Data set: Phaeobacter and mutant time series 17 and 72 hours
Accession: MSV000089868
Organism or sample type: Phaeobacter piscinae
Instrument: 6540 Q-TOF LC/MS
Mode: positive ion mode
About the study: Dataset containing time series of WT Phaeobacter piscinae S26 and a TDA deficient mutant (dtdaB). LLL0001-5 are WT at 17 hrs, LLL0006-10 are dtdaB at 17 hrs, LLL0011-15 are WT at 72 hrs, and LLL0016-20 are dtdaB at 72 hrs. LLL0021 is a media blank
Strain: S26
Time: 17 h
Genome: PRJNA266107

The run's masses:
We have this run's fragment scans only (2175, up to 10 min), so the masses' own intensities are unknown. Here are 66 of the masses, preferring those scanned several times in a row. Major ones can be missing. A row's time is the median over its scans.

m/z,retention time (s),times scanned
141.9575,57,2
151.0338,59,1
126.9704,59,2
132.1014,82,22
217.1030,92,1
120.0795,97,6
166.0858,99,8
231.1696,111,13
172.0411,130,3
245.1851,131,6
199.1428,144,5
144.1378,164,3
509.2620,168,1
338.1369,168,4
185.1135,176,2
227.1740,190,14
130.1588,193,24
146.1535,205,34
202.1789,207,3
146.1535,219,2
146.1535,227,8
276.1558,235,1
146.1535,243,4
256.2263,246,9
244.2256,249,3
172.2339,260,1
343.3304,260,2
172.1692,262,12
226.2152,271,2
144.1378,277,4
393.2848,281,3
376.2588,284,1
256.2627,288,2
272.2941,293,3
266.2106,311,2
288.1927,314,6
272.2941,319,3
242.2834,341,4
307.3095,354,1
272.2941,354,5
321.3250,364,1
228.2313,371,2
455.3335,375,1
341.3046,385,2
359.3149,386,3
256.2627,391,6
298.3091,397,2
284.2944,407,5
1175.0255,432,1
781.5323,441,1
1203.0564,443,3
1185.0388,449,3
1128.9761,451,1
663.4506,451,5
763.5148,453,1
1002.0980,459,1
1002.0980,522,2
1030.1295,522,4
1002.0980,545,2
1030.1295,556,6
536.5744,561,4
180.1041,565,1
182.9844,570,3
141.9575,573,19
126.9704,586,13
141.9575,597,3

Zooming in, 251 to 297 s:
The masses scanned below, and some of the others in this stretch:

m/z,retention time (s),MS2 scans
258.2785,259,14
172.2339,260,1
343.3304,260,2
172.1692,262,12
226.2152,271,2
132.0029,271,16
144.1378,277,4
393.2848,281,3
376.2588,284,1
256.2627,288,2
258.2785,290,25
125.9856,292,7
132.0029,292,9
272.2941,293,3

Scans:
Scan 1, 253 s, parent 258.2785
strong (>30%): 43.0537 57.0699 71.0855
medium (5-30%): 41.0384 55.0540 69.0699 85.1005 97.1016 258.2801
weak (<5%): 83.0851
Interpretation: The ion is C16H36NO+.
Peaks:
  41.0384 C3H5+
  43.0537 C3H7+
  55.0540 C4H7+
  57.0699 C4H9+
  69.0699 C5H9+
  71.0855 C5H11+ loss of C11H25NO
  83.0851 C6H11+
  85.1005 C6H13+ loss of C10H23NO
  97.1016 C7H13+
  258.2801 C16H36NO+ (precursor)

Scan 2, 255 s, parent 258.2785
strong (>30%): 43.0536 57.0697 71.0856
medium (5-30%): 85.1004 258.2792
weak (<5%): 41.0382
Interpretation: The ion is C16H36NO+.
Peaks:
  41.0382 C3H5+
  43.0536 C3H7+
  57.0697 C4H9+
  71.0856 C5H11+ loss of C11H25NO
  85.1004 C6H13+ loss of C10H23NO
  258.2792 C16H36NO+ (precursor)

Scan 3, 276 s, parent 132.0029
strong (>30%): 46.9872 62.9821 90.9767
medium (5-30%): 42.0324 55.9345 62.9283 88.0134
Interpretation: Likely inorganic or metal-containing ion.

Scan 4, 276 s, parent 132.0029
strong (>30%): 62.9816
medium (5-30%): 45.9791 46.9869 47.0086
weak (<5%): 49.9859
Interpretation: Likely inorganic or metal-containing ion.

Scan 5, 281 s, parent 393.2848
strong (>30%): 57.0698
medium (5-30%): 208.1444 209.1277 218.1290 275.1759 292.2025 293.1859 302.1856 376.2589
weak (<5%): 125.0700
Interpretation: [M+NH4]+ of C21H33N3O3, probably CC(C)(C)C(=O)Nc1cc(NC(=O)C(C)(C)C)cc(NC(=O)C(C)(C)C)c1.
Ranked candidates for C21H33N3O3 [M+NH4]+:
  CC(C)(C)C(=O)Nc1cc(NC(=O)C(C)(C)C)cc(NC(=O)C(C)(C)C)c1 0.71
  CC(C)(C)C(=O)Nc1cccc(NC(=O)C(C)(C)C)c1NC(=O)C(C)(C)C 0.04
  none of these 0.25
Peaks:
  57.0698 C4H9+ from *C(C)(C)C
  125.0700 C6H9N2O+
  208.1444 C11H18N3O+ loss of C10H19NO2
  209.1277 C11H17N2O2+ loss of C10H20N2O
  218.1290 C12H16N3O+ loss of C9H21NO2
  275.1759 C16H23N2O2+ from *c1cc(NC(=O)C(C)(C)C)cc(NC(=O)C(C)(C)C)c1
  292.2025 C16H26N3O2+ from *Nc1cc(NC(=O)C(C)(C)C)cc(NC(=O)C(C)(C)C)c1
  293.1859 C16H25N2O3+ loss of C5H12N2
  302.1856 C19H26O3+•
  376.2589 C21H34N3O3+ loss of NH3

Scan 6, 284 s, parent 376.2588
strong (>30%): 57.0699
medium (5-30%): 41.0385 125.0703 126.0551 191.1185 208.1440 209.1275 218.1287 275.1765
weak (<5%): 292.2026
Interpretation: Appears at about the same time as scan 5, and together they fit one molecule, C21H33N3O3, as [M+NH4]+ there and [M+H]+ here. [M+H]+ of C21H33N3O3, probably CC(C)(C)C(=O)Nc1cc(NC(=O)C(C)(C)C)cc(NC(=O)C(C)(C)C)c1.
Ranked candidates for C21H33N3O3 [M+H]+:
  CC(C)(C)C(=O)Nc1cc(NC(=O)C(C)(C)C)cc(NC(=O)C(C)(C)C)c1 0.73
  none of these 0.27
Peaks:
  41.0385 C3H5+
  57.0699 C4H9+ from *C(C)(C)C
  125.0703 C6H9N2O+
  126.0551 C6H8NO2+
  191.1185 C11H15N2O+ loss of C10H19NO2
  208.1440 C11H18N3O+ loss of C10H16O2
  209.1275 C11H17N2O2+ loss of C10H17NO
  218.1287 C12H16N3O+ loss of C9H18O2
  275.1765 C16H23N2O2+ from *c1cc(NC(=O)C(C)(C)C)cc(NC(=O)C(C)(C)C)c1
  292.2026 C16H26N3O2+ from *Nc1cc(NC(=O)C(C)(C)C)cc(NC(=O)C(C)(C)C)c1

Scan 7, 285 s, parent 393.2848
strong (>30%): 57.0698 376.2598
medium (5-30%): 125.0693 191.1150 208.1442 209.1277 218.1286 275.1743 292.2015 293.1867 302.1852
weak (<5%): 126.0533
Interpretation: [M+NH4]+ of C21H33N3O3, probably CC(C)(C)C(=O)Nc1cc(NC(=O)C(C)(C)C)cc(NC(=O)C(C)(C)C)c1.
Ranked candidates for C21H33N3O3 [M+NH4]+:
  CC(C)(C)C(=O)Nc1cc(NC(=O)C(C)(C)C)cc(NC(=O)C(C)(C)C)c1 0.71
  CC(C)(C)C(=O)Nc1cccc(NC(=O)C(C)(C)C)c1NC(=O)C(C)(C)C 0.04
  none of these 0.25
Peaks:
  57.0698 C4H9+ from *C(C)(C)C
  208.1442 C11H18N3O+ loss of C10H19NO2
  209.1277 C11H17N2O2+ loss of C10H20N2O
  218.1286 C12H16N3O+ loss of C9H21NO2
  275.1743 C16H23N2O2+ from *c1cc(NC(=O)C(C)(C)C)cc(NC(=O)C(C)(C)C)c1
  292.2015 C16H26N3O2+ from *Nc1cc(NC(=O)C(C)(C)C)cc(NC(=O)C(C)(C)C)c1
  293.1867 C16H25N2O3+ loss of C5H12N2
  302.1852 C19H26O3+•
  376.2598 C21H34N3O3+ loss of NH3

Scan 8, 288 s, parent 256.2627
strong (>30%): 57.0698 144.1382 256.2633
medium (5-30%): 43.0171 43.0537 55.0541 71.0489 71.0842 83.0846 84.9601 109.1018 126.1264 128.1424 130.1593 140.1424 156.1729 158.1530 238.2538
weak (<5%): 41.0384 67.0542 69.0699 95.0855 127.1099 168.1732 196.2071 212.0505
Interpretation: Ion C16H34NO+, likely [M+H]+ of C16H33NO; structure open.
Peaks:
  41.0384 C3H5+
  43.0171 C2H3O+
  43.0537 C3H7+
  55.0541 C4H7+
  57.0698 C4H9+ loss of C12H25NO
  67.0542 C5H7+
  69.0699 C5H9+ loss of C11H25NO
  71.0489 C4H7O+ loss of C12H27N
  83.0846 C6H11+ loss of C10H23NO
  95.0855 C7H11+
  109.1018 C8H13+
  128.1424 C8H18N+ loss of C8H16O
  130.1593 C8H20N+ loss of C8H14O
  140.1424 C9H18N+ loss of C7H16O
  144.1382 C8H18NO+ loss of C8H16
  158.1530 C9H20NO+ loss of C7H14
  238.2538 C16H32N+ loss of H2O
  256.2633 C16H34NO+ (precursor)

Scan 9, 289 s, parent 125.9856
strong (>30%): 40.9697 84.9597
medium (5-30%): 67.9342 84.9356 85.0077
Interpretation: Likely inorganic or metal-containing ion.

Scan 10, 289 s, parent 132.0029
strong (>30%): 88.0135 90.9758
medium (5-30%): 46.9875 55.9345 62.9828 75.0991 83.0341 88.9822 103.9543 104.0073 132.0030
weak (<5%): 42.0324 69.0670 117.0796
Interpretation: Likely inorganic or metal-containing ion. A better scan would help confirm this.

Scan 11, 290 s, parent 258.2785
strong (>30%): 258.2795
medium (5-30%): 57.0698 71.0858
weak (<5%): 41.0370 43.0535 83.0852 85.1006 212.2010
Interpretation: The ion is C16H36NO+.
Peaks:
  43.0535 C3H7+
  57.0698 C4H9+
  71.0858 C5H11+ loss of C11H25NO
  83.0852 C6H11+
  85.1006 C6H13+ loss of C10H23NO
  258.2795 C16H36NO+ (precursor)

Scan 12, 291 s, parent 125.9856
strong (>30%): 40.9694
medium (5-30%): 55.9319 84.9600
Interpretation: Likely inorganic or metal-containing ion.

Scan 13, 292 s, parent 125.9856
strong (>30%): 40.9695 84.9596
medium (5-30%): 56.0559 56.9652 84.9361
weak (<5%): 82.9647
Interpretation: Likely inorganic or metal-containing ion.

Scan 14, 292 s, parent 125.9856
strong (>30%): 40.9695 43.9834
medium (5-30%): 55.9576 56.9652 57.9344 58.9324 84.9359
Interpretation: Likely inorganic or metal-containing ion.

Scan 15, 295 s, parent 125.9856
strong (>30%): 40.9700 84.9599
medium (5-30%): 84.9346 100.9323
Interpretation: Likely inorganic or metal-containing ion. A better scan would help confirm this.

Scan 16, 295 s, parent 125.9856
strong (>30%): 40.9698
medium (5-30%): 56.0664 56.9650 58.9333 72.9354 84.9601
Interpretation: Likely inorganic or metal-containing ion.

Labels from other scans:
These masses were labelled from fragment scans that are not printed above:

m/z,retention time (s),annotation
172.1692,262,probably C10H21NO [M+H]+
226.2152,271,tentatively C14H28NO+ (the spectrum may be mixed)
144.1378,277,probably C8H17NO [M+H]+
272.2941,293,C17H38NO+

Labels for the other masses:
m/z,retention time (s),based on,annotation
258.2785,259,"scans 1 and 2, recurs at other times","C16H36NO+ (perhaps background, or a peak's tail)"
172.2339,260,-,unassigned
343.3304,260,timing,probably [2M+H]+ of the molecule that gives 172.1692 (C10H21NO)
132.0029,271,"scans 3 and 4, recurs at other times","probably an inorganic or metal-containing ion (perhaps background, or a peak's tail)"
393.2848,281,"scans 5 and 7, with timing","probably [M+NH4]+ of the molecule that gives 376.2588 (C21H33N3O3), usually a lab contaminant"
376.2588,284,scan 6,"likely CC(C)(C)C(=O)Nc1cc(NC(=O)C(C)(C)C)cc(NC(=O)C(C)(C)C)c1, C21H33N3O3 [M+H]+, usually a lab contaminant"
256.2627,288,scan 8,probably C16H33NO [M+H]+
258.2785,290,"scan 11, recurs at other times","C16H36NO+ (perhaps background, or a peak's tail)"
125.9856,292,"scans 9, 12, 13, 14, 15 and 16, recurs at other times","probably an inorganic or metal-containing ion (perhaps background, or a peak's tail)"
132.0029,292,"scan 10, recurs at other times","probably an inorganic or metal-containing ion (perhaps background, or a peak's tail)"

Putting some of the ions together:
- At 262 s, 2 masses probably come from one molecule, C10H21NO: 172.1692 [M+H]+ and 343.3304 [2M+H]+.
- At 284 s, 2 masses probably come from one molecule, likely CC(C)(C)C(=O)Nc1cc(NC(=O)C(C)(C)C)cc(NC(=O)C(C)(C)C)c1 (C21H33N3O3), usually a lab contaminant: 376.2588 [M+H]+ and 393.2848 [M+NH4]+.